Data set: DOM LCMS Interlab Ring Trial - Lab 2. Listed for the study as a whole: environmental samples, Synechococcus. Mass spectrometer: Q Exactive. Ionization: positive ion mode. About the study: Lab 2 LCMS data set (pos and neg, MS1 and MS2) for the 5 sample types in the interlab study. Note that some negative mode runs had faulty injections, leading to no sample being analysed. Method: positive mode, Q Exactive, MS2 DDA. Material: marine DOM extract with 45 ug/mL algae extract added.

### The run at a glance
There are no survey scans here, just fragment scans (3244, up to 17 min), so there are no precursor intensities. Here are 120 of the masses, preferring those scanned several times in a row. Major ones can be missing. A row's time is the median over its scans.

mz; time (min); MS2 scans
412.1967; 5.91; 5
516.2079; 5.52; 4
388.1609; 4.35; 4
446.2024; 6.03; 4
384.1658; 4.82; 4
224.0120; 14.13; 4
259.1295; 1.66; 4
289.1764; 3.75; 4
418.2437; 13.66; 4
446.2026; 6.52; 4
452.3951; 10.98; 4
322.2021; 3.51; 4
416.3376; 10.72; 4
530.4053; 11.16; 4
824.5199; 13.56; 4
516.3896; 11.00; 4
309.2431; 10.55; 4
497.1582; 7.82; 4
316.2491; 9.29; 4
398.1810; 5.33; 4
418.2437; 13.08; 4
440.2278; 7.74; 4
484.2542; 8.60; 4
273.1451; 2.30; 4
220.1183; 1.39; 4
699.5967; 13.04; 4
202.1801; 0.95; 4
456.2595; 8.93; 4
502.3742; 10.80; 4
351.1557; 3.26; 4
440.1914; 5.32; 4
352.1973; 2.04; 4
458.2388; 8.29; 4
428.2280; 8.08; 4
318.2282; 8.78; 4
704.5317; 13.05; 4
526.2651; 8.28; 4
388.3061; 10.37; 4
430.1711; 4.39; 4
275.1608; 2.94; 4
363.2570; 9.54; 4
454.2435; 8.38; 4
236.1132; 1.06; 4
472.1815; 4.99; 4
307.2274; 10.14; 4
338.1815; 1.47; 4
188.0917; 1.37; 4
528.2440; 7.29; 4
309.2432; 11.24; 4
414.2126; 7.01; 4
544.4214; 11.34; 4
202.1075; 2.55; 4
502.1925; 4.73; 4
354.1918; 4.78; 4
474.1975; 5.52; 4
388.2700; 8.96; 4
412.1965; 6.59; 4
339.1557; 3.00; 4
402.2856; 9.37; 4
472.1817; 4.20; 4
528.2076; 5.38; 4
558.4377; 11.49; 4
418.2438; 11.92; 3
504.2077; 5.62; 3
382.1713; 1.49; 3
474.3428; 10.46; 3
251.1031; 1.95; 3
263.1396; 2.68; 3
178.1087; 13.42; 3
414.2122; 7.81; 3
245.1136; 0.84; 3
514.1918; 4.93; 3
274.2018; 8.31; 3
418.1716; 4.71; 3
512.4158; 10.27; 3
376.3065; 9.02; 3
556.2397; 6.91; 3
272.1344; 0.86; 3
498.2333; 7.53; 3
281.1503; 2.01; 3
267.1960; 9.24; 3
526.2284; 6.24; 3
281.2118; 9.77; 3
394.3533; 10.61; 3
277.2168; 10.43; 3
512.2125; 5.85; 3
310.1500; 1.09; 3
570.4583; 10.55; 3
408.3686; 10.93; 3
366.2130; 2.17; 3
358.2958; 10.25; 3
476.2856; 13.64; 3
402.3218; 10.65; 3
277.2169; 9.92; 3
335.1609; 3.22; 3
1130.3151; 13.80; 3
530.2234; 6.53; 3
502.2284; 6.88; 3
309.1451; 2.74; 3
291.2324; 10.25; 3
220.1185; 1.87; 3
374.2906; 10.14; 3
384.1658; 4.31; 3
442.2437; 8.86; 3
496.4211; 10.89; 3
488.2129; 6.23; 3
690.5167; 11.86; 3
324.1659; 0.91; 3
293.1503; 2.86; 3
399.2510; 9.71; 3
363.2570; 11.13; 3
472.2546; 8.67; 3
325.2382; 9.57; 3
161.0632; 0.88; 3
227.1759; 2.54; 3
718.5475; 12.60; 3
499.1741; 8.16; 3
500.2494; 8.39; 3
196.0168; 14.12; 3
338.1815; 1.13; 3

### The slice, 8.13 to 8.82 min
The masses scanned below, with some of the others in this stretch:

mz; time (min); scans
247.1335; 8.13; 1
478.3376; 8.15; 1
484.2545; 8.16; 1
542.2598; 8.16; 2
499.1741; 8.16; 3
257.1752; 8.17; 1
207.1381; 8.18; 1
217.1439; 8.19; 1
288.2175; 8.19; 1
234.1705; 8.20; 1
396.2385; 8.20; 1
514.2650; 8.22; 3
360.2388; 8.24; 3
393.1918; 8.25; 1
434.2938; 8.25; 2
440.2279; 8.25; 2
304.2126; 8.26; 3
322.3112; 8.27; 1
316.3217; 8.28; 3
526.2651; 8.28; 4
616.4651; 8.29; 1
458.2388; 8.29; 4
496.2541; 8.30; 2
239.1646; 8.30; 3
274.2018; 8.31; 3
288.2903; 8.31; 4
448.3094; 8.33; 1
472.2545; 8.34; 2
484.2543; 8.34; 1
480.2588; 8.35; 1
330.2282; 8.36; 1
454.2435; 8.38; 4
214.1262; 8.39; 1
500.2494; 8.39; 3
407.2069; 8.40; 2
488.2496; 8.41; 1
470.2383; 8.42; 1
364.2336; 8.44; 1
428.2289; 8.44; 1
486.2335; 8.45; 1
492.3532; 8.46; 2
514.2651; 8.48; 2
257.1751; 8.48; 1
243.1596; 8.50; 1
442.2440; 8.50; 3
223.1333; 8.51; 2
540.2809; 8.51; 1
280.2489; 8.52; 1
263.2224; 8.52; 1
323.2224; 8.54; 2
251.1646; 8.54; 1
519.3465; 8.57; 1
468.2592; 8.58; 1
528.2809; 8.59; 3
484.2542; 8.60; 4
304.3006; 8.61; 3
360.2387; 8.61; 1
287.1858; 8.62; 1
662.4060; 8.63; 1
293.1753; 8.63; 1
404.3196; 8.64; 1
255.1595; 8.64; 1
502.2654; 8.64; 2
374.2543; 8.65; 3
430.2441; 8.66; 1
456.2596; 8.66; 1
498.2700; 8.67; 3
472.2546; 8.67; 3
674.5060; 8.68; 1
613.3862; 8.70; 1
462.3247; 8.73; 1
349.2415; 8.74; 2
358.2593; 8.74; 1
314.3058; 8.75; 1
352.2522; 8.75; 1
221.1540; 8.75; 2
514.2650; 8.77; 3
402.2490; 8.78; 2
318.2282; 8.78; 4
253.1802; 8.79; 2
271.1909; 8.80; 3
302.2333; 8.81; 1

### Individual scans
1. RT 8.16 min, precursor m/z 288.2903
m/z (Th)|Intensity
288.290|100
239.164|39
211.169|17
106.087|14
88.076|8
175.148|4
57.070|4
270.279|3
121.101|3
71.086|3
The ion is C17H38NO2+.

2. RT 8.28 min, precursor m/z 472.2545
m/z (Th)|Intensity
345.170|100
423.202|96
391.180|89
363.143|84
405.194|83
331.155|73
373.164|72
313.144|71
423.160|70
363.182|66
C23H38NO9+; most likely C23H34O9 as [M+NH4]+. No structure assigned.

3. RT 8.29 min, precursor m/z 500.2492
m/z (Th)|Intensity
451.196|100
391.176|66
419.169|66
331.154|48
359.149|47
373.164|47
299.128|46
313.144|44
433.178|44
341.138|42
Best ion formula, uncertain: C24H38NO10+. Confidence 0.89.
Assigned peaks: 373.164 C21H25O6+ | 391.176 C21H27O7+ | 419.169 C22H27O8+ | 451.196 C23H31O9+

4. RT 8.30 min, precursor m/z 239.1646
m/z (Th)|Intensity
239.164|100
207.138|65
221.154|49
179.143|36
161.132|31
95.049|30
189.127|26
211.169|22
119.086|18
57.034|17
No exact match. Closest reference: Methyl jasmonate, CCC=CCC1C(=O)CCC1CC(=O)OC ([M+H]+ 225.1485), shifted by +14.0157 (+CH2). Likely C14H22O3, observed as [M+H]+. The formula is firmer than the structure.
Assigned peaks: 57.034 C3H5O+ | 95.049 C6H7O+ | 119.086 C9H11+ | 161.132 C12H17+ (C2H6O3 lost) | 179.143 C12H19O+ (C2H4O2 lost) | 189.127 C13H17O+ | 207.138 C13H19O2+ (CH4O lost) | 221.154 C14H21O2+ (H2O lost) | 239.164 C14H23O3+ (precursor)

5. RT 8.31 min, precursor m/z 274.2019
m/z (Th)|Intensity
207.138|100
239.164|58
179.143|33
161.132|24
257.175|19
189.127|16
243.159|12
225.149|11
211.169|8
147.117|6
The ion is C14H28NO4+. Confidence 1.00.
Assigned peaks: 147.117 C11H15+ | 161.132 C12H17+ | 179.143 C12H19O+ | 189.127 C13H17O+ | 207.138 C13H19O2+ | 211.169 C13H23O2+ (CH5NO2 lost) | 225.149 C13H21O3+ | 239.164 C14H23O3+ (H2O + NH3 lost) | 243.159 C13H23O4+ (CH5N lost) | 257.175 C14H25O4+ (NH3 lost)

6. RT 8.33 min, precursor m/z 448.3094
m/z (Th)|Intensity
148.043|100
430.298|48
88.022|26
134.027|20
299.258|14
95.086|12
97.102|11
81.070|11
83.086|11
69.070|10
Best ion formula, uncertain: C23H46NO5S+. Confidence 0.76.
Assigned peaks: 69.070 C5H9+ | 81.070 C6H9+ | 83.086 C6H11+ | 88.022 C3H6NS+ | 95.086 C7H11+ | 97.102 C7H13+ | 134.027 C4H8NO2S+ | 148.043 C5H10NO2S+ | 299.258 C18H35O3+ | 430.298 C23H44NO4S+ (H2O lost)

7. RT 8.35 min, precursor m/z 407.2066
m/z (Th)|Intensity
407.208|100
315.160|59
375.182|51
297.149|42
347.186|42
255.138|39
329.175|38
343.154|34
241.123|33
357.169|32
C22H31O7+; most likely C22H30O7 as [M+H]+. No structure assigned. Confidence 0.85.
Assigned peaks: 241.123 C16H17O2+ | 255.138 C17H19O2+ | 297.149 C19H21O3+ | 315.160 C19H23O4+ (C3H8O3 lost) | 329.175 C20H25O4+ (C2H6O3 lost) | 343.154 C20H23O5+ | 347.186 C20H27O5+ (C2H4O2 lost) | 357.169 C21H25O5+ | 407.208 C22H31O7+ (precursor)

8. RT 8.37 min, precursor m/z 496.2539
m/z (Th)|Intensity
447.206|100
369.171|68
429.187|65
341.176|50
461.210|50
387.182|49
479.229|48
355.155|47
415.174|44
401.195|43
The ion is C25H38NO9+. Confidence 1.00.
Assigned peaks: 369.171 C22H25O5+ | 401.195 C23H29O6+ | 415.174 C23H27O7+ | 479.229 C25H35O9+ (NH3 lost)

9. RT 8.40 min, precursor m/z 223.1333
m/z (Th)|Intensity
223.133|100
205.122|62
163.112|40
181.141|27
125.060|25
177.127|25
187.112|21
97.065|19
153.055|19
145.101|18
The ion is C13H19O3+. Confidence 1.00.
Assigned peaks: 97.065 C6H9O+ | 125.060 C7H9O2+ (C6H10O lost) | 145.101 C11H13+ (C2H6O3 lost) | 153.055 C8H9O3+ (C5H10 lost) | 163.112 C11H15O+ (C2H4O2 lost) | 177.127 C12H17O+ (CH2O2 lost) | 187.112 C13H15O+ (2 H2O lost) | 205.122 C13H17O2+ (H2O lost) | 223.133 C13H19O3+ (precursor)

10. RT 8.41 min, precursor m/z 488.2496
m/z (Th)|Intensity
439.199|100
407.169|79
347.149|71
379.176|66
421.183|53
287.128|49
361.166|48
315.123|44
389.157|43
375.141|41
The ion is C23H38NO10+. This ion alone may not settle the call. Confidence 0.91.
Assigned peaks: 361.166 C20H25O6+ | 379.176 C20H27O7+ | 407.169 C21H27O8+

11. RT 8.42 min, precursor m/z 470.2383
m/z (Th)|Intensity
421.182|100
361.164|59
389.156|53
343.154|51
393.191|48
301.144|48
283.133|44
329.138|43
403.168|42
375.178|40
The ion is C23H36NO9+.

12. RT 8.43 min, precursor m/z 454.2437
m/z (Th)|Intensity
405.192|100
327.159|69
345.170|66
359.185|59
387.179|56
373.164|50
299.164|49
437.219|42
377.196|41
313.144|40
C23H36NO8+; most likely C23H32O8 as [M+NH4]+. No structure assigned. Confidence 0.96.
Assigned peaks: 327.159 C20H23O4+ | 345.170 C20H25O5+ | 359.185 C21H27O5+ | 373.164 C21H25O6+ | 377.196 C21H29O6+ (C2H7NO2 lost) | 387.179 C22H27O6+ | 405.192 C22H29O7+

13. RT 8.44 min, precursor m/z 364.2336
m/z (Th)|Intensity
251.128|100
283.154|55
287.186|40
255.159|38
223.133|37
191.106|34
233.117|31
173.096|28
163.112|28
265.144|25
Best ion formula, uncertain: C17H34NO7+. This ion alone may not settle the call. Confidence 0.74.
Assigned peaks: 163.112 C11H15O+ | 173.096 C12H13O+ | 191.106 C12H15O2+ | 233.117 C14H17O3+ | 251.128 C14H19O4+ | 255.159 C14H23O4+ | 265.144 C15H21O4+ | 283.154 C15H23O5+ | 287.186 C15H27O5+ (C2H7NO2 lost)

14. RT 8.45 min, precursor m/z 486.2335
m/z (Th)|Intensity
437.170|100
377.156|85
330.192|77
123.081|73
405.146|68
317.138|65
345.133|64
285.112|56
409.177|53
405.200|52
Best ion formula, uncertain: C23H36NO10+. Confidence 0.57.
Assigned peaks: 330.192 C16H28NO6+ | 405.200 C18H31NO9+•

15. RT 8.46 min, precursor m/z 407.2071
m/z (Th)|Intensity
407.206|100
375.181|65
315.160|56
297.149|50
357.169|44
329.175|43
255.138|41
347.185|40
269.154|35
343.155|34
The ion is C22H31O7+. Confidence 0.99.
Assigned peaks: 255.138 C17H19O2+ | 269.154 C18H21O2+ | 297.149 C19H21O3+ | 315.160 C19H23O4+ (C3H8O3 lost) | 329.175 C20H25O4+ (C2H6O3 lost) | 343.155 C20H23O5+ | 347.185 C20H27O5+ (C2H4O2 lost) | 357.169 C21H25O5+ | 375.181 C21H27O6+ (CH4O lost) | 407.206 C22H31O7+ (precursor)

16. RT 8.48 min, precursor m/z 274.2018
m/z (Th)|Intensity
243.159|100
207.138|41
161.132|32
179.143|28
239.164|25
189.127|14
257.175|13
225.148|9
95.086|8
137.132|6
The ion is C14H28NO4+. Confidence 1.00.
Assigned peaks: 95.086 C7H11+ | 137.132 C10H17+ | 161.132 C12H17+ | 179.143 C12H19O+ | 189.127 C13H17O+ | 207.138 C13H19O2+ | 225.148 C13H21O3+ | 239.164 C14H23O3+ (H2O + NH3 lost) | 243.159 C13H23O4+ (CH5N lost) | 257.175 C14H25O4+ (NH3 lost)

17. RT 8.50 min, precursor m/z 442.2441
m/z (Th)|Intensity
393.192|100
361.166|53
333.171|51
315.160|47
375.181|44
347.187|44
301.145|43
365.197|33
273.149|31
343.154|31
C22H36NO8+; most likely C22H32O8 as [M+NH4]+. No structure assigned. Confidence 0.97.
Assigned peaks: 315.160 C19H23O4+ | 333.171 C19H25O5+ | 343.154 C20H23O5+ | 347.187 C20H27O5+ | 361.166 C20H25O6+ | 365.197 C20H29O6+ (C2H7NO2 lost) | 375.181 C21H27O6+ | 393.192 C21H29O7+

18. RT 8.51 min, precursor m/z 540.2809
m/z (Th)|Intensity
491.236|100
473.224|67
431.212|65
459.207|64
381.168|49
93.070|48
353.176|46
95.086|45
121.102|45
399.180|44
Best ion formula, uncertain: C27H42NO10+. This spectrum alone may not be enough to confirm it. Confidence 0.55.
Assigned peaks: 93.070 C7H9+ | 95.086 C7H11+ | 121.102 C9H13+ | 473.224 C22H35NO10+•

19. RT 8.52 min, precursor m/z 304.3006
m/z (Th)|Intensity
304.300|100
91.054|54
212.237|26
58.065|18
Benzododecinium, CCCCCCCCCCCC[N+](C)(C)Cc1ccccc1 or a close isomer (C21H38N, [M]+). Confidence 0.97. Likely class: Benzene and substituted derivatives.
Assigned peaks: 58.065 C3H8N+ | 91.054 C7H7+ | 212.237 C14H30N+ (C7H8 lost) | 304.300 C21H38N+ (precursor)

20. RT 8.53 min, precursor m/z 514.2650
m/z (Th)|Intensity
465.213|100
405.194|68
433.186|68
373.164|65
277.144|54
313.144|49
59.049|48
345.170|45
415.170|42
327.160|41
C25H40NO10+; most likely C25H36O10 as [M+NH4]+. No structure assigned. Confidence 0.94.
Assigned peaks: 59.049 C3H7O+ | 277.144 C16H21O4+ | 433.186 C23H29O8+ | 465.213 C24H33O9+

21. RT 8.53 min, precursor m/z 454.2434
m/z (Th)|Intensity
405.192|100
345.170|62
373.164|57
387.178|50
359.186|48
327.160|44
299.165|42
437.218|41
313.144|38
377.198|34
C23H36NO8+; most likely C23H32O8 as [M+NH4]+. No structure assigned. Confidence 0.96.
Assigned peaks: 327.160 C20H23O4+ | 345.170 C20H25O5+ | 359.186 C21H27O5+ | 373.164 C21H25O6+ | 377.198 C21H29O6+ (C2H7NO2 lost) | 405.192 C22H29O7+ | 437.218 C23H33O8+ (NH3 lost)

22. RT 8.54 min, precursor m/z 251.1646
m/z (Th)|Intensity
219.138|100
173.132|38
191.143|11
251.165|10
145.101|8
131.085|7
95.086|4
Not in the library, but it fragments like Methyl jasmonate (CCC=CCC1C(=O)CCC1CC(=O)OC) offset by +26.0157 = +C2H2. That gives C15H22O3 ([M+H]+). Likely change: C2H2 more (two carbons and a double bond). The formula is firmer than the structure.
Assigned peaks: 95.086 C7H11+ | 131.085 C10H11+ | 145.101 C11H13+ | 173.132 C13H17+ (C2H6O3 lost) | 191.143 C13H19O+ (C2H4O2 lost) | 219.138 C14H19O2+ (CH4O lost) | 251.165 C15H23O3+ (precursor)

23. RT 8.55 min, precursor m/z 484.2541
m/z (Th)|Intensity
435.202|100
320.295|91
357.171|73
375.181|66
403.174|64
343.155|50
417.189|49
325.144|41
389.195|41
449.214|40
The ion is C24H38NO9+. Confidence 1.00.
Assigned peaks: 357.171 C21H25O5+ | 375.181 C21H27O6+ | 389.195 C22H29O6+ | 403.174 C22H27O7+ | 435.202 C23H31O8+

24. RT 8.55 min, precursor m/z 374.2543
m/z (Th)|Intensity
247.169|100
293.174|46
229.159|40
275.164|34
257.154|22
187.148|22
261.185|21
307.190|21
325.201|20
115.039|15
C19H36NO6+; most likely C19H32O6 as [M+NH4]+. No structure assigned. Confidence 0.99.
Assigned peaks: 115.039 C5H7O3+ | 187.148 C14H19+ | 229.159 C16H21O+ | 247.169 C16H23O2+ | 257.154 C17H21O2+ | 261.185 C17H25O2+ | 275.164 C17H23O3+ | 293.174 C17H25O4+ | 307.190 C18H27O4+ | 325.201 C18H29O5+

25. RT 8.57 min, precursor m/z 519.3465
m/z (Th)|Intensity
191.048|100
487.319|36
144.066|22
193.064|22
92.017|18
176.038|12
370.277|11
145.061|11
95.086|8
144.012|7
Precursor loses CH4O to 487.319. Ranked ion formulas (unconfirmed): C26H51N2O6S+ 0.52. If C26H51N2O6S+: peaks explained: 487.319 C25H47N2O5S+, 370.277 C21H40NO2S+, 176.038 C6H10NO3S+, 145.061 C5H9N2O3+, 144.066 C6H10NO3+, 144.012 C5H6NO2S+, 95.086 C7H11+, 92.017 C2H6NOS+. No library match.

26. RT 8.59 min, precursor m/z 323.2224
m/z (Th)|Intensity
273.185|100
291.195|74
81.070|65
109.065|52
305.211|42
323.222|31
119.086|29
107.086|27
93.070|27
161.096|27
The ion is C19H31O4+. Confidence 1.00.
Assigned peaks: 81.070 C6H9+ | 93.070 C7H9+ | 107.086 C8H11+ | 109.065 C7H9O+ | 119.086 C9H11+ | 161.096 C11H13O+ | 273.185 C18H25O2+ | 291.195 C18H27O3+ (CH4O lost) | 305.211 C19H29O3+ (H2O lost) | 323.222 C19H31O4+ (precursor)

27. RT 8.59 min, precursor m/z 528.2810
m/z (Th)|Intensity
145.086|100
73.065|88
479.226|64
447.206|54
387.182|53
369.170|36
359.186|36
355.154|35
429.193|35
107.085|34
C26H42NO10+; most likely C26H38O10 as [M+NH4]+. No structure assigned. Confidence 0.92.
Assigned peaks: 73.065 C4H9O+ | 107.085 C8H11+ | 145.086 C7H13O3+ | 479.226 C25H35O9+

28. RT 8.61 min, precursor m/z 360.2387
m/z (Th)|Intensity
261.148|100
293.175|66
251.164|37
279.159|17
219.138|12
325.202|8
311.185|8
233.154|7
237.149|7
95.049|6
C18H34NO6+; most likely C18H30O6 as [M+NH4]+. No structure assigned. Confidence 1.00.
Assigned peaks: 95.049 C6H7O+ | 233.154 C15H21O2+ | 251.164 C15H23O3+ | 261.148 C16H21O3+ | 279.159 C16H23O4+ | 293.175 C17H25O4+ | 311.185 C17H27O5+ | 325.202 C18H29O5+ (H2O + NH3 lost)

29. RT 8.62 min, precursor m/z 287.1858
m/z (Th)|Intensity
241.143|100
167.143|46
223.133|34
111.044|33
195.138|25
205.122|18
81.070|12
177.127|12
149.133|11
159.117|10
C15H27O5+; most likely C15H26O5 as [M+H]+. No structure assigned. Confidence 0.99.
Assigned peaks: 81.070 C6H9+ | 111.044 C6H7O2+ | 149.133 C11H17+ | 159.117 C12H15+ | 167.143 C11H19O+ | 177.127 C12H17O+ | 195.138 C12H19O2+ (C3H8O3 lost) | 205.122 C13H17O2+ | 223.133 C13H19O3+ | 241.143 C13H21O4+ (C2H6O lost)

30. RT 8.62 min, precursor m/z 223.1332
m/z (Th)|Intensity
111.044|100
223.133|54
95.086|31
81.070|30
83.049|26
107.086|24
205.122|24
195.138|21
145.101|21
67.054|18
The ion is C13H19O3+. Confidence 1.00.
Assigned peaks: 67.054 C5H7+ | 81.070 C6H9+ | 83.049 C5H7O+ | 95.086 C7H11+ | 107.086 C8H11+ | 111.044 C6H7O2+ | 145.101 C11H13+ (C2H6O3 lost) | 195.138 C12H19O2+ (CO lost) | 205.122 C13H17O2+ (H2O lost) | 223.133 C13H19O3+ (precursor)

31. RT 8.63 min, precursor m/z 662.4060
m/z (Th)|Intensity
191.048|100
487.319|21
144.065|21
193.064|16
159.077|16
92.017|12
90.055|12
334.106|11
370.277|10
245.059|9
By mass alone: 159.077 C6H11N2O3+, 144.065 C6H10NO3+, 90.055 C3H8NO2+. Formula: undetermined. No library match.

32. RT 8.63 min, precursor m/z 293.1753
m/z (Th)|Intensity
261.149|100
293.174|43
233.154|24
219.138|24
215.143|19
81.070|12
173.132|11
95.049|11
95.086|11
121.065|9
The ion is C17H25O4+. Confidence 1.00.
Assigned peaks: 81.070 C6H9+ | 95.049 C6H7O+ | 95.086 C7H11+ | 121.065 C8H9O+ | 173.132 C13H17+ | 215.143 C15H19O+ (C2H6O3 lost) | 219.138 C14H19O2+ (C3H6O2 lost) | 233.154 C15H21O2+ (C2H4O2 lost) | 261.149 C16H21O3+ (CH4O lost) | 293.174 C17H25O4+ (precursor)

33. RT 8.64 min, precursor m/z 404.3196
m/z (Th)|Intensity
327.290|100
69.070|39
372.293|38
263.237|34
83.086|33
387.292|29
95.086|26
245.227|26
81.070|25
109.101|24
Precursor loses NH3 to 387.292, CH4O to 372.293. Ranked ion formulas (unconfirmed): C22H46NO3S+ 0.82. If right, neutral C22H45NO3S, [M+H]+. If C22H46NO3S+: assigned ions: 387.292 C22H43O3S+, 372.293 C21H42NO2S+, 327.290 C20H39O3+, 109.101 C8H13+, 95.086 C7H11+, 83.086 C6H11+, 81.070 C6H9+, 69.070 C5H9+. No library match.

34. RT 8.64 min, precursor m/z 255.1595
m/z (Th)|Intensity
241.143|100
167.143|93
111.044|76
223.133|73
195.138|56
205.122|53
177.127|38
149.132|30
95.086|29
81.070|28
The ion is C14H23O4+. Confidence 1.00.
Assigned peaks: 81.070 C6H9+ | 95.086 C7H11+ | 111.044 C6H7O2+ | 149.132 C11H17+ | 167.143 C11H19O+ (C3H4O3 lost) | 177.127 C12H17O+ (C2H6O3 lost) | 195.138 C12H19O2+ (C2H4O2 lost) | 205.122 C13H17O2+ | 223.133 C13H19O3+ (CH4O lost) | 241.143 C13H21O4+ (CH2 lost)

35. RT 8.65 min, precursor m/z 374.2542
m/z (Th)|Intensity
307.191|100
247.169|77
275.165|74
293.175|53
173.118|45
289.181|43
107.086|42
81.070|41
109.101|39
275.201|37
C19H36NO6+; most likely C19H32O6 as [M+NH4]+. No structure assigned. Confidence 0.94.
Assigned peaks: 81.070 C6H9+ | 107.086 C8H11+ | 109.101 C8H13+ | 173.118 C9H17O3+ | 247.169 C16H23O2+ | 275.165 C17H23O3+ | 275.201 C18H27O2+ | 289.181 C18H25O3+ | 293.175 C17H25O4+ | 307.191 C18H27O4+

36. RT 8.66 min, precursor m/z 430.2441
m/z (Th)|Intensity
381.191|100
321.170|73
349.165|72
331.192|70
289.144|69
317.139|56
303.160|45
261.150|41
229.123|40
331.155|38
Best ion formula, uncertain: C21H36NO8+. Confidence 0.58.
Assigned peaks: 229.123 C15H17O2+ | 303.160 C18H23O4+ | 317.139 C18H21O5+ | 321.170 C18H25O5+ | 331.155 C19H23O5+ | 331.192 C20H27O4+ | 349.165 C19H25O6+ | 381.191 C20H29O7+

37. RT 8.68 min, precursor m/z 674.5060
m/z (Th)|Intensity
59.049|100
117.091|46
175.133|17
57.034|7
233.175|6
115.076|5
Best structure, with high confidence: PPG (11), CC(O)COC(C)COC(C)COC(C)COC(C)COC(C)COC(C)COC(C)COC(C)COC(C)COC(C)CO (C33H68O12, [M+NH4]+). Confidence 0.94. Likely class: Organooxygen compounds.
Assigned peaks: 57.034 C3H5O+ | 59.049 C3H7O+ | 115.076 C6H11O2+ | 117.091 C6H13O2+ | 175.133 C9H19O3+ | 233.175 C12H25O4+
Chance of each structure for C33H68O12 [M+NH4]+: PPG (11), CC(O)COC(C)COC(C)COC(C)COC(C)COC(C)COC(C)COC(C)COC(C)COC(C)COC(C)CO (94%) | none of these (6%)

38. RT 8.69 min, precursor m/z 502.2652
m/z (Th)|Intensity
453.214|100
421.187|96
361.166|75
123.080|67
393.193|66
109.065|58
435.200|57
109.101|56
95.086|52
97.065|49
C24H40NO10+; most likely C24H36O10 as [M+NH4]+. No structure assigned. Confidence 0.94.
Assigned peaks: 95.086 C7H11+ | 97.065 C6H9O+ | 109.065 C7H9O+ | 109.101 C8H13+ | 421.187 C22H29O8+ | 435.200 C23H31O8+ | 453.214 C23H33O9+

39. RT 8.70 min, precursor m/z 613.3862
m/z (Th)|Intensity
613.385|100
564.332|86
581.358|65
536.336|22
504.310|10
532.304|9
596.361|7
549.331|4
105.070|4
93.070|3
Precursor loses CH4O to 581.358. Ranked ion formulas (unconfirmed): C35H53N2O7+ 0.68. If right, neutral C35H49NO7, [M+NH4]+. If C35H53N2O7+: fragment formulas: 596.361 C35H50NO7+, 581.358 C34H49N2O6+, 564.332 C34H46NO6+, 549.331 C33H45N2O5+, 536.336 C33H46NO5+, 532.304 C33H42NO5+, 504.310 C32H42NO4+, 105.070 C8H9+, 93.070 C7H9+. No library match.

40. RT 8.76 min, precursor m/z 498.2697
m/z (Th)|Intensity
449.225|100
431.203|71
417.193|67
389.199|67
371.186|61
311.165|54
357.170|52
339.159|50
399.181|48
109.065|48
The ion is C25H40NO9+. Confidence 1.00.
Assigned peaks: 109.065 C7H9O+ | 371.186 C22H27O5+ | 399.181 C23H27O6+

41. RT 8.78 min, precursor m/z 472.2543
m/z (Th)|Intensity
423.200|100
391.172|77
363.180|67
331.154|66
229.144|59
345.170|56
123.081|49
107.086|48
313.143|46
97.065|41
The ion is C23H38NO9+. Confidence 0.91.
Assigned peaks: 97.065 C6H9O+ | 107.086 C8H11+ | 229.144 C12H21O4+ | 345.170 C20H25O5+ | 363.180 C20H27O6+ | 423.200 C22H31O8+

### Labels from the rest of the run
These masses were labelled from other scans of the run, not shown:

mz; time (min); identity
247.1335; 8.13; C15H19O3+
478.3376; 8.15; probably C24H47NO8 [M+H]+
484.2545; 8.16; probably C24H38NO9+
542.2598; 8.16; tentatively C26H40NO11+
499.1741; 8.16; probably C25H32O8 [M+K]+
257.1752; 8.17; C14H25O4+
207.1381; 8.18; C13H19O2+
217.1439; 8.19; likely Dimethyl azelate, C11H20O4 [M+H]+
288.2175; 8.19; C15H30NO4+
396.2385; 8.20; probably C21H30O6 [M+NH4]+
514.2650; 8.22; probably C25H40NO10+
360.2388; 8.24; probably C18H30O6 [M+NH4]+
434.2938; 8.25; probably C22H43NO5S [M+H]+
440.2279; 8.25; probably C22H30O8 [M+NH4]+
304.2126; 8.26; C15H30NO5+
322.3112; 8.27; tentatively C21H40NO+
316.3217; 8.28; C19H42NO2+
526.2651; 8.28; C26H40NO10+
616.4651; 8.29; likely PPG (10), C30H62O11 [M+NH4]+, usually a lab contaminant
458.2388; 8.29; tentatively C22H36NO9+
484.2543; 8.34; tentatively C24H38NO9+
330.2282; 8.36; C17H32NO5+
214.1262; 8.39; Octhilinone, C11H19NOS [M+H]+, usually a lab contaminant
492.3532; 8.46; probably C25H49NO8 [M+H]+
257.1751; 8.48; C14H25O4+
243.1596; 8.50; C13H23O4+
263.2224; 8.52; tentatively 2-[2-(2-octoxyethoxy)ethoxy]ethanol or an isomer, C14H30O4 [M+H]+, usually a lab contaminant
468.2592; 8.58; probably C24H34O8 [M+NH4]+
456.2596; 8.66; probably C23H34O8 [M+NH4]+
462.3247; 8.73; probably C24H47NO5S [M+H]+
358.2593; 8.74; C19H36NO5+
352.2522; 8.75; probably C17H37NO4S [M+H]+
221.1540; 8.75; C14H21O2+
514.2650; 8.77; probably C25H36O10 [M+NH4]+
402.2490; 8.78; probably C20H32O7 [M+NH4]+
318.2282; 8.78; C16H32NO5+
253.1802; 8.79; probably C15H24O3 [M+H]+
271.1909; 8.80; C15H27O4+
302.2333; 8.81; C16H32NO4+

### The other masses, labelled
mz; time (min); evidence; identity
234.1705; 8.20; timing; probably [M+NH4]+ of the molecule that gives 217.1439 (likely Dimethyl azelate)
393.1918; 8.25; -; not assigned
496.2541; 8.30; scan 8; C25H38NO9+
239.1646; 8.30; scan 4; probably C14H22O3 [M+H]+
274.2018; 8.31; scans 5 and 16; C14H28NO4+
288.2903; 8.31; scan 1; probably C17H38NO2+
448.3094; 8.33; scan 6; tentatively C23H46NO5S+
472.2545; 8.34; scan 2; probably C23H34O9 [M+NH4]+
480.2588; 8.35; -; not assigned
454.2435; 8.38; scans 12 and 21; probably C23H32O8 [M+NH4]+
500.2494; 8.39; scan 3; tentatively C24H38NO10+
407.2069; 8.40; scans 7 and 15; probably C22H30O7 [M+H]+
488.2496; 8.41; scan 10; probably C23H38NO10+
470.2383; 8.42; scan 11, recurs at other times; probably C23H36NO9+ (perhaps background, or a peak's tail)
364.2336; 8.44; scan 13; tentatively C17H34NO7+
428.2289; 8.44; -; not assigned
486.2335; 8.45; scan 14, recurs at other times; tentatively C23H36NO10+ (perhaps background, or a peak's tail)
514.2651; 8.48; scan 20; probably C25H36O10 [M+NH4]+
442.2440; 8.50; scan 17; probably C22H32O8 [M+NH4]+
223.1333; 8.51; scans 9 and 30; C13H19O3+
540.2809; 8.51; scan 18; tentatively C27H42NO10+
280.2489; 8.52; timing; probably [M+NH4]+ of the molecule that gives 263.2224 (tentatively 2-[2-(2-octoxyethoxy)ethoxy]ethanol or an isomer), usually a lab contaminant
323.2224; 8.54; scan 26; C19H31O4+
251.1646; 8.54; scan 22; probably C15H22O3 [M+H]+
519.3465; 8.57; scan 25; not assigned
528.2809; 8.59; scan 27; probably C26H38O10 [M+NH4]+
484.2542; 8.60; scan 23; C24H38NO9+
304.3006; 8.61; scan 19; Benzododecinium or an isomer, C21H38N [M]+, usually a lab contaminant
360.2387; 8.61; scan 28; probably C18H30O6 [M+NH4]+
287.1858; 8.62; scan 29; probably C15H26O5 [M+H]+
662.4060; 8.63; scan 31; not assigned
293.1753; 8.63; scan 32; C17H25O4+
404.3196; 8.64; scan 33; not assigned
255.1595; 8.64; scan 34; C14H23O4+
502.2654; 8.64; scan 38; probably C24H36O10 [M+NH4]+
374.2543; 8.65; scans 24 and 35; probably C19H32O6 [M+NH4]+
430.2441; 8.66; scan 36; tentatively C21H36NO8+
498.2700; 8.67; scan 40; C25H40NO9+
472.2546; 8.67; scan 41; C23H38NO9+
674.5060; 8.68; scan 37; PPG (11), C33H68O12 [M+NH4]+, usually a lab contaminant
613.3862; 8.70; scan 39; not assigned
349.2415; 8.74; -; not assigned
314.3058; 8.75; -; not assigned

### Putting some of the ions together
- At 8.19 min, 2 masses probably come from one molecule, likely Dimethyl azelate (C11H20O4): 217.1439 [M+H]+ and 234.1705 [M+NH4]+.
- At 8.52 min, 2 masses probably come from one molecule, tentatively 2-[2-(2-octoxyethoxy)ethoxy]ethanol or an isomer (C14H30O4), usually a lab contaminant: 263.2224 [M+H]+ and 280.2489 [M+NH4]+.